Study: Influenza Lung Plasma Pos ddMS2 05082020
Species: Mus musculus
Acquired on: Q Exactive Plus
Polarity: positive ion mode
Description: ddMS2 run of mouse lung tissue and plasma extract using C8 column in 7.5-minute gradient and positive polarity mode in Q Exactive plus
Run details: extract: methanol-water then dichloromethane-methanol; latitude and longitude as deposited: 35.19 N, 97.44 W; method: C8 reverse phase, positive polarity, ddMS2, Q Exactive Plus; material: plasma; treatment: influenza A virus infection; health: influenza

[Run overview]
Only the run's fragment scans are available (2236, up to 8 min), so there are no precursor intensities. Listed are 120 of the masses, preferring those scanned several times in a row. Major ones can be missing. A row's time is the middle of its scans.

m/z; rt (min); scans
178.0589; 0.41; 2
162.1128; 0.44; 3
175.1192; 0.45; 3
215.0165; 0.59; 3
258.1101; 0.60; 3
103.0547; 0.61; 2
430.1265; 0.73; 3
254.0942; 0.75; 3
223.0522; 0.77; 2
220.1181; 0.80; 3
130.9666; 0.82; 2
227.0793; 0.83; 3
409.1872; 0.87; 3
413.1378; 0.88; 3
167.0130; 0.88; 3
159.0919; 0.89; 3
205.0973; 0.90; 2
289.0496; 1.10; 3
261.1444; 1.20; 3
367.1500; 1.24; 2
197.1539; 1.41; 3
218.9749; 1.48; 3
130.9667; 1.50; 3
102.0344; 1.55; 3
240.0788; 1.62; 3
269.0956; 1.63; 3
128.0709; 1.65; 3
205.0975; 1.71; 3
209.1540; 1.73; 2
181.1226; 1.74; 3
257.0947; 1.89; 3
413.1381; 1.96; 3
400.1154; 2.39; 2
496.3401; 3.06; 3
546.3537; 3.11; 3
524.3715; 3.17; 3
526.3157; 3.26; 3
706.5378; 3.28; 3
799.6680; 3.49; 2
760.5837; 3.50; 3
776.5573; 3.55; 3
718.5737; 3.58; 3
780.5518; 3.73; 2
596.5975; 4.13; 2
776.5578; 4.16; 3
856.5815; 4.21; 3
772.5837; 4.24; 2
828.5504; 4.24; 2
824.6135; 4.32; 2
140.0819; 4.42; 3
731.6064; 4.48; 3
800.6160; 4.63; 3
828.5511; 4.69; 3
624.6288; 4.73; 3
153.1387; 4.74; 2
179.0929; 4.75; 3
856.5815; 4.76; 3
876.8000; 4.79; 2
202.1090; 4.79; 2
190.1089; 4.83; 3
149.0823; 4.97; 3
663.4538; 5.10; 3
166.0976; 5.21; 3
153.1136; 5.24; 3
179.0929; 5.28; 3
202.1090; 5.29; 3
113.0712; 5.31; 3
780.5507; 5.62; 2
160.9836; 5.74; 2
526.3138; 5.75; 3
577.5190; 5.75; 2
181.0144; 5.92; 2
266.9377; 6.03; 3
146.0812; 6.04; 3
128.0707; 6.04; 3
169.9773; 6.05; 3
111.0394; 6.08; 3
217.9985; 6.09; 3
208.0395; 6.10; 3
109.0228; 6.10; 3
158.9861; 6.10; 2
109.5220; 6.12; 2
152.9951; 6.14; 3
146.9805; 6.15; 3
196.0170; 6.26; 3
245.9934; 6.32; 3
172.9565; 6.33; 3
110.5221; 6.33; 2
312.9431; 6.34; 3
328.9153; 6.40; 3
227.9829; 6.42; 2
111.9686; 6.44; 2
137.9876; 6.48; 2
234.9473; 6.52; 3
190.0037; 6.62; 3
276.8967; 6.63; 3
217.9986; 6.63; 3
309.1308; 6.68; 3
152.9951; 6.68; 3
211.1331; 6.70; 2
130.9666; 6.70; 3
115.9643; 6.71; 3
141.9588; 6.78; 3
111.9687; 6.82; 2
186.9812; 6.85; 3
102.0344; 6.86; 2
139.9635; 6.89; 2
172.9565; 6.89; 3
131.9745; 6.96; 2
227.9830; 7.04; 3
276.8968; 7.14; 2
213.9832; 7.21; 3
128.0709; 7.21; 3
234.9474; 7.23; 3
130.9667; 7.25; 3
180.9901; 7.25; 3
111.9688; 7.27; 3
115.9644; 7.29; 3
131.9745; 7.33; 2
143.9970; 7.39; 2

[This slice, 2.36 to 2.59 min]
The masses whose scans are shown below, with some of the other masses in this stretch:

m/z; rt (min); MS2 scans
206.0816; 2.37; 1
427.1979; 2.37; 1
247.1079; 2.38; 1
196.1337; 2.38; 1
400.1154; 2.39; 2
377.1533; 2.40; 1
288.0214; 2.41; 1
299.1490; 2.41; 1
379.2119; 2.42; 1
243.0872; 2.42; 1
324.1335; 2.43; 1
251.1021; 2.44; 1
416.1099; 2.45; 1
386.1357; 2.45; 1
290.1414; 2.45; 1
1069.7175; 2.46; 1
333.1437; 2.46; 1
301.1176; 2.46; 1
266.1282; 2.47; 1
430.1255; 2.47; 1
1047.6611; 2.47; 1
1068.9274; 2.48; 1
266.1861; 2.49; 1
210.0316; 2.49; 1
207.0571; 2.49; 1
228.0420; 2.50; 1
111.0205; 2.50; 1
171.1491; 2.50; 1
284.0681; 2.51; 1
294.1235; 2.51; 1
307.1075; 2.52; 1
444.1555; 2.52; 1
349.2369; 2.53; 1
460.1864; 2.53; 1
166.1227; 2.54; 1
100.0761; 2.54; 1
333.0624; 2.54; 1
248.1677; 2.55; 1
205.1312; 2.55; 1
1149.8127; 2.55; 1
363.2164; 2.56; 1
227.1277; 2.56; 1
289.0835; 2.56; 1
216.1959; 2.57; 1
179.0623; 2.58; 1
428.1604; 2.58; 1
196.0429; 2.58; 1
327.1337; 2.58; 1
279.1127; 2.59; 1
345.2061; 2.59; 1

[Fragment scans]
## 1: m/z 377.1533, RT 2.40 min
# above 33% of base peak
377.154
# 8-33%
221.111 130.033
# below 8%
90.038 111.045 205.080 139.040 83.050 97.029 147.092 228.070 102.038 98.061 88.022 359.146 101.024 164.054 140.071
Assigned product ions: 221.111 C12H17N2S+, 205.080 C11H13N2S+, 139.040 C7H7O3+, 130.033 C5H8NOS+, 111.045 C6H7O2+, 90.038 C3H8NS+. Best ion formula, uncertain: C19H25N2O4S+.

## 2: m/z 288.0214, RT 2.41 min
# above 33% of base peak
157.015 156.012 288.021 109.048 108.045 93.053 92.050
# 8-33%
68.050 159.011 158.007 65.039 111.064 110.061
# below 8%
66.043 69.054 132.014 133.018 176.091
Assigned product ions: 156.012 C6H6NO2S+, 108.045 C6H6NO+, 92.050 C6H6N+. Ion formula C10H11ClN3O3S+; adduct and structure open.

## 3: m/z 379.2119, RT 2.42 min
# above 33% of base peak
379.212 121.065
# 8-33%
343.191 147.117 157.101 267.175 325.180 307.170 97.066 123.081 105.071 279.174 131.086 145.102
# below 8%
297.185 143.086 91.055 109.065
C21H31O6+; most likely C21H30O6 as [M+H]+. No structure assigned.
Structure candidates for C21H30O6 [M+H]+, most likely first: CC12CCC(=O)C=C1CCC1C2C(O)CC2(C)C1CCC2(O)C(=O)C(O)O (0.14); 18-hydroxycortisol, CC12CCC(=O)C=C1CCC1C2C(O)CC2(CO)C1CCC2(O)C(=O)CO (0.08); CC12CCC(=O)C=C1CC(O)C1C2C(O)CC2(C)C1CCC2(O)C(=O)CO (0.05); CC12CCC(=O)C=C1CCC1C2C(O)CC23COC(O)(CO)C2(O)CCC13 (0.05); CC12CCC(=O)C=C1CCC1C2C(O)CC2(C)C(O)(C(=O)CO)CCC12O (0.04); none of these (0.64)

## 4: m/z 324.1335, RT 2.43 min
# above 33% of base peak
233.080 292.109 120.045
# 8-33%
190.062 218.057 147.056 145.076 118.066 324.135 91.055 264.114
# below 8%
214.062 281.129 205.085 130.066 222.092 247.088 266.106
Ion formula C18H18N3O3+; adduct and structure open. A better scan would help confirm this.

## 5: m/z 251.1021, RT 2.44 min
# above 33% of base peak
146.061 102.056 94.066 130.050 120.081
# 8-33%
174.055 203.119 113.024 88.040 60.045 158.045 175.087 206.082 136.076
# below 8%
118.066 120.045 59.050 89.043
Peaks explained: 146.061 C9H8NO+, 130.050 C5H8NO3+, 102.056 C4H8NO2+, 94.066 C6H8N+. [M+H]+ of C12H14N2O4; a weak lead is methyl 4-(2-aminophenyl)-2-formamido-4-oxobutanoate, COC(=O)C(CC(=O)c1ccccc1N)NC=O or something close to it. Class: Carboxylic acids and derivatives.
Structure candidates for C12H14N2O4 [M+H]+, most likely first: methyl 4-(2-aminophenyl)-2-formamido-4-oxobutanoate, COC(=O)C(CC(=O)c1ccccc1N)NC=O (0.34); none of these (0.66)

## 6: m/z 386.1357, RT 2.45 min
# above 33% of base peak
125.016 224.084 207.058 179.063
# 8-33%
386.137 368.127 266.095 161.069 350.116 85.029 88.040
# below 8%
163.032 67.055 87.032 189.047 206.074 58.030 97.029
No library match. Candidate ion formulas, none certain: C17H25NO7P+, score 0.54. The first would be C17H24NO7P as [M+H]+. Losses from the precursor: H2O to 368.127, 2 H2O to 350.116, C6H10O5 to 224.084. Small ions: 88.040 C3H6NO2+, 85.029 C4H5O2+, 67.055 C5H7+.

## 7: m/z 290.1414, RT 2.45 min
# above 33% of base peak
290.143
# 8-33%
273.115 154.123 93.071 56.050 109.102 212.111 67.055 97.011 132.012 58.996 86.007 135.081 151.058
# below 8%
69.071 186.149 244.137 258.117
C13H24NO4S+; most likely C13H23NO4S as [M+H]+. No structure assigned. Class: Carboxylic acids and derivatives.
Structure candidates for C13H23NO4S [M+H]+, most likely first: COC(=O)CCCCCCCC1NC(C(=O)O)CS1 (in silico) (0.19); none of these (0.81)

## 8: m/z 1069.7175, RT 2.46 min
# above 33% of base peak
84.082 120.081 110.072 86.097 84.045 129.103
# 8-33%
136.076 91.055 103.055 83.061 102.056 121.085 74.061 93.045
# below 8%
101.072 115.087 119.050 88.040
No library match. Formula: undetermined. Small ions: 120.081 C8H10N+, 110.072 C5H8N3+, 86.097 C5H12N+, 84.082 C5H10N+, 84.045 C4H6NO+. Commonly read as 120.081 (phenylalanine immonium), 110.072 (histidine immonium), 86.097 (leucine or isoleucine immonium), though other structures fit.

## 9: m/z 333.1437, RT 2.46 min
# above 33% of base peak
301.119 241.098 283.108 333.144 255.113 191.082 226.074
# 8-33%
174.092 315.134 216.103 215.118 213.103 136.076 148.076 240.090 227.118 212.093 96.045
Likely metal adduct ion.

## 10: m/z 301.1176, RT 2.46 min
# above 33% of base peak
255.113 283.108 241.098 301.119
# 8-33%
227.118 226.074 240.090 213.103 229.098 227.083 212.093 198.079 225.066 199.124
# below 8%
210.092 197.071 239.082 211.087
C16H17N2O4+; most likely C16H16N2O4 as [M+H]+. No structure assigned.
Structure candidates for C16H16N2O4 [M+H]+, most likely first: C=CC1=C(C)C(=CC2=NC(=O)C(CCC(=O)O)=C2C)NC1=O (0.16); none of these (0.84)

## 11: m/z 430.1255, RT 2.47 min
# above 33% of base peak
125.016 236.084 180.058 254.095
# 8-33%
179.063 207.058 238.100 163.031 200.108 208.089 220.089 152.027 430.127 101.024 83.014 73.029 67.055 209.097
Assigned product ions: 236.084 C13H15ClNO+, 180.058 C10H11ClN+, 125.016 C7H6Cl+. C19H25ClNO8+; most likely C19H24ClNO8 as [M+H]+. No structure assigned.
Structure candidates for C19H24ClNO8 [M+H]+, most likely first: CN(OC1OC(C(=O)O)C(O)C(O)C1O)C1(c2ccccc2Cl)CCCCC1=O (in silico) (0.15); none of these (0.85)

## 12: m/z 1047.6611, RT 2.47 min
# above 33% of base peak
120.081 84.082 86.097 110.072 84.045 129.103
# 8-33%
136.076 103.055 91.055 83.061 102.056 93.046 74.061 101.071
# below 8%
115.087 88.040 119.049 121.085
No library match. Formula: undetermined. Small ions: 120.081 C8H10N+, 110.072 C5H8N3+, 86.097 C5H12N+, 84.082 C5H10N+, 84.045 C4H6NO+. Commonly read as 120.081 (phenylalanine immonium), 110.072 (histidine immonium), 86.097 (leucine or isoleucine immonium), though other structures fit.

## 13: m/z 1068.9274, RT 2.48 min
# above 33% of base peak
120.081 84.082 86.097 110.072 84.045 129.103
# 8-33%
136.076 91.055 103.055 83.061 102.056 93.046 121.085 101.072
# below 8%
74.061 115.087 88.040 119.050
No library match. Formula: undetermined. Small ions: 120.081 C8H10N+, 110.072 C5H8N3+, 86.097 C5H12N+, 84.082 C5H10N+, 84.045 C4H6NO+. Commonly read as 120.081 (phenylalanine immonium), 110.072 (histidine immonium), 86.097 (leucine or isoleucine immonium), though other structures fit.

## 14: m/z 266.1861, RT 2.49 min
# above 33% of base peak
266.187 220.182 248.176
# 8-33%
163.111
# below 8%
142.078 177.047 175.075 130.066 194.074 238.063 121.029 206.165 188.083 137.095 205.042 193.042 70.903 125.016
Peaks explained: 248.176 C14H22N3O+, 220.182 C13H22N3+, 130.066 C9H8N+, 121.029 C7H5O2+. C14H24N3O2+; most likely C14H23N3O2 as [M+H]+. No structure assigned.

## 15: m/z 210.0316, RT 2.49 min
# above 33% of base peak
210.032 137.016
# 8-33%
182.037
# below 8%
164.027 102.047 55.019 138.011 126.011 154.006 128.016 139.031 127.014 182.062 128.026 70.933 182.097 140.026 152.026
Assigned ions: 182.037 C9H9ClNO+, 164.027 C9H7ClN+, 138.011 C7H5ClN+, 137.016 C8H6Cl+, 126.011 C6H5ClN+, 55.019 C3H3O+. Ion formula C10H9ClNO2+; adduct and structure open.

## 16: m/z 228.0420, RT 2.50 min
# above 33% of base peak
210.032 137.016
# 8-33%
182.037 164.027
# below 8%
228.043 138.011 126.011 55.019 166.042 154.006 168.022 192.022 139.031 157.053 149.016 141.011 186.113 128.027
Assigned ions: 210.032 C10H9ClNO2+, 137.016 C8H6Cl+. C10H11ClNO3+; most likely C10H10ClNO3 as [M+H]+. No structure assigned.
Structure candidates for C10H10ClNO3 [M+H]+, most likely first: 4-(4-chlorophenyl)-4-hydroxyiminobutanoic acid, O=C(O)CCC(=NO)c1ccc(Cl)cc1 (0.30); 4-(4-chloroanilino)-4-oxobutanoic acid, O=C(O)CCC(=O)Nc1ccc(Cl)cc1 (0.04); none of these (0.66)

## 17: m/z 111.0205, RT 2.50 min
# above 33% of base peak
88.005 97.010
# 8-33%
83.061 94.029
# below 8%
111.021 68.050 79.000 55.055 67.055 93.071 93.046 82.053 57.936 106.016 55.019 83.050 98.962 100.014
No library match. Formula: undetermined.

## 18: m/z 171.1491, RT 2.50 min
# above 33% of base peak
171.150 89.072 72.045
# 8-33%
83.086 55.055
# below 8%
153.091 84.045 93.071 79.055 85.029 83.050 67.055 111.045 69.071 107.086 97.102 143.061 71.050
Fragment formulas: 89.072 C3H9N2O+, 83.086 C6H11+, 72.045 C3H6NO+. [M+H]+ of C9H18N2O; best candidate, uncertain: 3-Cyclohexyl-1,1-dimethylurea, CN(C)C(=O)NC1CCCCC1.
Structure candidates for C9H18N2O [M+H]+, most likely first: 3-Cyclohexyl-1,1-dimethylurea, CN(C)C(=O)NC1CCCCC1 (0.54); none of these (0.46)

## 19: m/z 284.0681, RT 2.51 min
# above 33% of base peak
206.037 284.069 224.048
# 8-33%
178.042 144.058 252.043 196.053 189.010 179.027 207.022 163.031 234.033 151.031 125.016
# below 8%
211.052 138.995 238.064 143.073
Ion formula C17H11NNaO2+; adduct and structure open. This ion alone may not settle the call.

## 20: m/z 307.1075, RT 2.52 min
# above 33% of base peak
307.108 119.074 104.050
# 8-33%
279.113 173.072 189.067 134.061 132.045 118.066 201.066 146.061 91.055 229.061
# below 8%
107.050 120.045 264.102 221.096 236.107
Assigned product ions: 189.067 C10H9N2O2+, 173.072 C10H9N2O+, 134.061 C8H8NO+, 132.045 C8H6NO+, 118.066 C8H8N+, 104.050 C7H6N+. C18H15N2O3+; most likely C18H14N2O3 as [M+H]+. No structure assigned.
Structure candidates for C18H14N2O3 [M+H]+, most likely first: O=c1[nH]c(=Cc2ccc(O)cc2)c(=O)[nH]c1=Cc1ccccc1 (0.11); 3-benzylidene-6-(phenoxymethylidene)piperazine-2,5-dione, O=c1[nH]c(=Cc2ccccc2)c(=O)[nH]c1=COc1ccccc1 (0.06); Oc1ccccc1C=c1nc(O)c(=Cc2ccccc2)nc1O (in silico) (0.03); O=c1[nH]c(=Cc2cccc(O)c2)c(=O)[nH]c1=Cc1ccccc1 (0.03); none of these (0.77)

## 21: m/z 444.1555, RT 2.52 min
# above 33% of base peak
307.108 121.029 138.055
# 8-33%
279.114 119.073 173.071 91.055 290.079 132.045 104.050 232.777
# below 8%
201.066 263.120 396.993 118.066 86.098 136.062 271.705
Assigned product ions: 290.079 C13H12N3O5+, 279.114 C17H15N2O2+, 138.055 C7H8NO2+, 132.045 C8H6NO+, 121.029 C7H5O2+, 91.055 C7H7+. Best ion formula, uncertain: C25H22N3O5+.

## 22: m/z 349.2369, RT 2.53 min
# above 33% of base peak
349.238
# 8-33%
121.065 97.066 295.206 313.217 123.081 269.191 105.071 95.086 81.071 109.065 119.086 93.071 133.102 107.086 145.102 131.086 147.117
Assigned product ions: 269.191 C19H25O+, 123.081 C8H11O+, 121.065 C8H9O+, 97.066 C6H9O+. [M+H]+ of C21H32O4; best candidate, uncertain: 20beta-dihydrocorticosterone, CC12CCC(=O)C=C1CCC1C2C(O)CC2(C)C(C(O)CO)CCC12. Class: Steroids and steroid derivatives.
Structure candidates for C21H32O4 [M+H]+, most likely first: 20beta-dihydrocorticosterone, CC12CCC(=O)C=C1CCC1C2C(O)CC2(C)C(C(O)CO)CCC12 (0.53); CC12CCC3C(CCC4=CC(=O)CC(O)C43C)C1CCC2C(O)CO (0.05); none of these (0.42)

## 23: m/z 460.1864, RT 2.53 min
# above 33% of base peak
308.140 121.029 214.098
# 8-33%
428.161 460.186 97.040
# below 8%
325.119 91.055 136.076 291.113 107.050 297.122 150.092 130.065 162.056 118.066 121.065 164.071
Fragments: 308.140 C18H18N3O2+, 121.029 C7H5O2+. Ion formula C26H26N3O5+; adduct and structure open.

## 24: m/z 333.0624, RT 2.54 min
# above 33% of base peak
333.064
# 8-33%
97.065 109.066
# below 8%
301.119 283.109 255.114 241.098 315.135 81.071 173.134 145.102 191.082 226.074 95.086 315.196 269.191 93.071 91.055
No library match. Formula: undetermined. Small ions: 145.102 C11H13+, 109.066 C7H9O+, 97.065 C6H9O+, 95.086 C7H11+, 81.071 C6H9+.

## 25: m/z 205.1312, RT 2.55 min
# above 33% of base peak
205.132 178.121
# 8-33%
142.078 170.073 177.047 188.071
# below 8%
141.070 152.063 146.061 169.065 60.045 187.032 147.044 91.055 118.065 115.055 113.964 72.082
Best ion formula, uncertain: C10H18N2NaO+. A better scan would help confirm this.

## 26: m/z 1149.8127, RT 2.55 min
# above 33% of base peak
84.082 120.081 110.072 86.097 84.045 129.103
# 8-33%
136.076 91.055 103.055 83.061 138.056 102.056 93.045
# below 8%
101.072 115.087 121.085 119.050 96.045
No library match. Formula: undetermined. Small ions: 120.081 C8H10N+, 110.072 C5H8N3+, 86.097 C5H12N+, 84.082 C5H10N+, 84.045 C4H6NO+. Commonly read as 120.081 (phenylalanine immonium), 110.072 (histidine immonium), 86.097 (leucine or isoleucine immonium), though other structures fit.

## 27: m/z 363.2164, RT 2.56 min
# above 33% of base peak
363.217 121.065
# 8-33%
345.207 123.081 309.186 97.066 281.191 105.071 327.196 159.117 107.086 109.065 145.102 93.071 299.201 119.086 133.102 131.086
C21H31O5+; most likely C21H30O5 as [M+H]+. No structure assigned.
Structure candidates for C21H30O5 [M+H]+, most likely first: Hydrocortisone, CC12CCC(=O)C=C1CCC1C2C(O)CC2(C)C1CCC2(O)C(=O)CO (0.13); 6-Hydroxycorticosterone, CC12CCC(=O)C=C1C(O)CC1C2C(O)CC2(C)C(C(=O)CO)CCC12 (0.07); CC12CCC(=O)C=C1CCC1C2C(O)CC2(C=O)C(C(O)CO)CCC12 (0.06); CC12CCC(=O)C=C1CCC1C2C(O)CC2(C)C(C(=O)C(O)O)CCC12 (0.05); none of these (0.69)

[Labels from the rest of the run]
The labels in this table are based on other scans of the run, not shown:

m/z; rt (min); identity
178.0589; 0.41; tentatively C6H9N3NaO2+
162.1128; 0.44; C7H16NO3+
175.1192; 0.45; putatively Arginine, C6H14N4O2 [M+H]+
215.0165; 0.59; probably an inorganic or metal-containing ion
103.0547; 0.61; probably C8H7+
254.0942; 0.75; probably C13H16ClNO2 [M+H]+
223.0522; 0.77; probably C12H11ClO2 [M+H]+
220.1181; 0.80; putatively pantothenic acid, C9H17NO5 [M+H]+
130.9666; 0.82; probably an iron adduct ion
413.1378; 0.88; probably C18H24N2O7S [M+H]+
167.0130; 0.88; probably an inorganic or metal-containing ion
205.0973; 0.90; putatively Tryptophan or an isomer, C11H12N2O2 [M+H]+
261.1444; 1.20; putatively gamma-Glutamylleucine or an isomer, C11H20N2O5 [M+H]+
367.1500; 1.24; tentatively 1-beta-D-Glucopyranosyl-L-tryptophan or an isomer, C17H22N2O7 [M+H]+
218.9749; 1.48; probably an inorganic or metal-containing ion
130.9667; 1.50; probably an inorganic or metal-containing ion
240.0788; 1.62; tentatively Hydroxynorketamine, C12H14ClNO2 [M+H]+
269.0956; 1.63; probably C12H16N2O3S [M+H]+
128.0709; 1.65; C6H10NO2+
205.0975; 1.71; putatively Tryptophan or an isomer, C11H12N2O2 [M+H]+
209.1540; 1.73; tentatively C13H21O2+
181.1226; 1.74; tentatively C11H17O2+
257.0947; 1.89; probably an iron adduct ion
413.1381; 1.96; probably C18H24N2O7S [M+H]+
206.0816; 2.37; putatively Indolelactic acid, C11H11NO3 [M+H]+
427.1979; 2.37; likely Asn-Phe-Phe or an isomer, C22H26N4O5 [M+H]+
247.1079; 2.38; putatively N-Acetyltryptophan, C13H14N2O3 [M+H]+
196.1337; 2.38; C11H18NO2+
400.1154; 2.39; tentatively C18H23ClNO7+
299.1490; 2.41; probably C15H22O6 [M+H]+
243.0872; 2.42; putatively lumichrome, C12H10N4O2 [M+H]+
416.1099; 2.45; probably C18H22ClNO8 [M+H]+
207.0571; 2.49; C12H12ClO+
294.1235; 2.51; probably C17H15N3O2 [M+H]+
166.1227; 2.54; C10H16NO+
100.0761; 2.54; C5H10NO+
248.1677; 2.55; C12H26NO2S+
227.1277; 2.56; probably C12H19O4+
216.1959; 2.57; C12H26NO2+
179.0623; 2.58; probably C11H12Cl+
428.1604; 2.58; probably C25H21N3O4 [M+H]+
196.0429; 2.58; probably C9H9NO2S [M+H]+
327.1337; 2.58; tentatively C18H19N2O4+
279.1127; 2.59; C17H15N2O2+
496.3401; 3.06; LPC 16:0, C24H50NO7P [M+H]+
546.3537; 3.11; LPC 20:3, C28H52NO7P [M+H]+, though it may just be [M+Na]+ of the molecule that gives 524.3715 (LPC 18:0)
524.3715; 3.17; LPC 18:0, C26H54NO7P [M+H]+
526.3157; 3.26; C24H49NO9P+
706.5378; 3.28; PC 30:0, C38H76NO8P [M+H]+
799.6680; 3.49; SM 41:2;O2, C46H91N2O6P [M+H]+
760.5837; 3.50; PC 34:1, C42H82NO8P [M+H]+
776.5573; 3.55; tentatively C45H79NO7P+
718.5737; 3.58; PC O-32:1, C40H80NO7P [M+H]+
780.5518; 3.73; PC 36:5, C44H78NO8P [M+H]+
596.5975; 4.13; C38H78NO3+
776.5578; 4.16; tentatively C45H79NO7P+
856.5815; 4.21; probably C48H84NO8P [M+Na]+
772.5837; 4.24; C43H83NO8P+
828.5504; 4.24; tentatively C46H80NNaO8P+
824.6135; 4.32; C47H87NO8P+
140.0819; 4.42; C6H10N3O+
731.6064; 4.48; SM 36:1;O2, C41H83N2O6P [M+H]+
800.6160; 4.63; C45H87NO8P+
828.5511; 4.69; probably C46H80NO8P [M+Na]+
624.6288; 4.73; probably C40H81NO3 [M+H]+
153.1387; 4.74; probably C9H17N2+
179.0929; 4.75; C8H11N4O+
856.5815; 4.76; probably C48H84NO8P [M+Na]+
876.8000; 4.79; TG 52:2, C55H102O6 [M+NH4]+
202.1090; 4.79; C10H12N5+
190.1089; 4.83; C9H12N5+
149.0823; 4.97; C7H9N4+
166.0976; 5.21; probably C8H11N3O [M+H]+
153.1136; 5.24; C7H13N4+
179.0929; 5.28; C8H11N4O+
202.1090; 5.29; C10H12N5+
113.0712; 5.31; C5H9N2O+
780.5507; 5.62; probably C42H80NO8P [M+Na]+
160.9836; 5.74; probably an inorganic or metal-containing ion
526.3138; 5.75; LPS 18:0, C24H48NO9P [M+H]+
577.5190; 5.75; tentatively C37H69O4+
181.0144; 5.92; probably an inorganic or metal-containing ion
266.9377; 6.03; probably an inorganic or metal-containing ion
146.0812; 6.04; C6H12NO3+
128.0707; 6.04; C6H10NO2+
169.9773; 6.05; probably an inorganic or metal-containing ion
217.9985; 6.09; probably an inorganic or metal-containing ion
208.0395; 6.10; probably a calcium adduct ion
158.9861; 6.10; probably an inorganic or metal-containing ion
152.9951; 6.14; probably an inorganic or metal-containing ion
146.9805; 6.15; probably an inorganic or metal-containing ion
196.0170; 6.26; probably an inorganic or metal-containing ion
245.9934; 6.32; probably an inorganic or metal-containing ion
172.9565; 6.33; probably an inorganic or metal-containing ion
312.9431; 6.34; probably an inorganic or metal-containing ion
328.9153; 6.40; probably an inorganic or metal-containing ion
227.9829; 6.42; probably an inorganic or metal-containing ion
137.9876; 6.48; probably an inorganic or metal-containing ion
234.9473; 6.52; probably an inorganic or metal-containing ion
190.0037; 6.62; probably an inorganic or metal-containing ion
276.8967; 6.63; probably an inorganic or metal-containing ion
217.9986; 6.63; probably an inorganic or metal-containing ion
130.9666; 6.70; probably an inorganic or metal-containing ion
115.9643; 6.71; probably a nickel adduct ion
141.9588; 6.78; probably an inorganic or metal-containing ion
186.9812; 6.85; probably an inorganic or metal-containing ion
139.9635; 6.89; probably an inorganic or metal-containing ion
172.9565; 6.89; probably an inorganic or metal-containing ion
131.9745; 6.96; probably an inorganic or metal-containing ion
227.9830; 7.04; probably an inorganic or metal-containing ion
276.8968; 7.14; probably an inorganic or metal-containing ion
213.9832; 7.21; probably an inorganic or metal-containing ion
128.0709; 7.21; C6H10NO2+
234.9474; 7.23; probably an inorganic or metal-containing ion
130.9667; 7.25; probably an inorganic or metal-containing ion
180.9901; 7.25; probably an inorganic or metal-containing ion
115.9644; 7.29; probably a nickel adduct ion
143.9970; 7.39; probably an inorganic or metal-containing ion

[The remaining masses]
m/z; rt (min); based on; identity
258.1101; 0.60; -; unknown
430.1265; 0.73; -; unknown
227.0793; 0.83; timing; probably [M+Na]+ of the molecule that gives 205.0973 (putatively Tryptophan or an isomer)
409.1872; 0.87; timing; probably [2M+H]+ of the molecule that gives 205.0973 (putatively Tryptophan or an isomer)
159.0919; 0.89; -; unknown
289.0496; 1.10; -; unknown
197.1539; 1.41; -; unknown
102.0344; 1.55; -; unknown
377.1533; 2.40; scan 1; tentatively C19H25N2O4S+
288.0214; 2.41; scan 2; C10H11ClN3O3S+
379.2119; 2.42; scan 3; probably C21H30O6 [M+H]+
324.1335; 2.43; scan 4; probably C18H18N3O3+
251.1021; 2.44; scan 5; tentatively methyl 4-(2-aminophenyl)-2-formamido-4-oxobutanoate or an isomer, C12H14N2O4 [M+H]+
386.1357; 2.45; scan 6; unknown
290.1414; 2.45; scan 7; probably C13H23NO4S [M+H]+
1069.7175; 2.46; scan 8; unknown
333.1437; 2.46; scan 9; probably a metal adduct ion
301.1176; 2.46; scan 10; probably C16H16N2O4 [M+H]+
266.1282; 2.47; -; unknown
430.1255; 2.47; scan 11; probably C19H24ClNO8 [M+H]+
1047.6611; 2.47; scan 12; unknown
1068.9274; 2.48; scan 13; unknown
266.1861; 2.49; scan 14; probably C14H23N3O2 [M+H]+
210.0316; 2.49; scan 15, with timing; probably [M+H-H2O]+ of the molecule that gives 228.0420 (C10H10ClNO3)
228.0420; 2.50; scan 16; probably C10H10ClNO3 [M+H]+
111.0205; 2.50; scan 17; unknown
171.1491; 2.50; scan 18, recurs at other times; tentatively 3-Cyclohexyl-1,1-dimethylurea, C9H18N2O [M+H]+ (perhaps background, or a peak's tail)
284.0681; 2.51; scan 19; probably C17H11NNaO2+
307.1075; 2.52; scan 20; probably C18H14N2O3 [M+H]+
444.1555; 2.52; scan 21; tentatively C25H22N3O5+
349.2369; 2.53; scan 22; tentatively 20beta-dihydrocorticosterone, C21H32O4 [M+H]+
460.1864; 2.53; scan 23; C26H26N3O5+
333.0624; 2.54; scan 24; unknown
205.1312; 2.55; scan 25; tentatively C10H18N2NaO+
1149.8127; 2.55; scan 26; unknown
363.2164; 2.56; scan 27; probably C21H30O5 [M+H]+
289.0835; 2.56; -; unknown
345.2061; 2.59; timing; probably [M+H-H2O]+ of the molecule that gives 363.2164 (C21H30O5)
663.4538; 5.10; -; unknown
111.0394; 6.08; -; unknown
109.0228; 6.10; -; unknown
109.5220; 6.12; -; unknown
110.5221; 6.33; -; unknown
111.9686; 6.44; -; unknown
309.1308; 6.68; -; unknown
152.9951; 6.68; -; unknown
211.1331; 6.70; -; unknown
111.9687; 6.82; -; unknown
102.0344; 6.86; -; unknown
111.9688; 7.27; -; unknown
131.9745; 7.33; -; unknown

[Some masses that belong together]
- At 0.90 min, 3 masses probably come from one molecule, putatively Tryptophan or an isomer (C11H12N2O2): 205.0973 [M+H]+, 227.0793 [M+Na]+ and 409.1872 [2M+H]+.
- At 2.50 min, 2 masses probably come from one molecule, C10H10ClNO3: 228.0420 [M+H]+ and 210.0316 [M+H-H2O]+.
- At 2.56 min, 2 masses probably come from one molecule, C21H30O5: 363.2164 [M+H]+ and 345.2061 [M+H-H2O]+.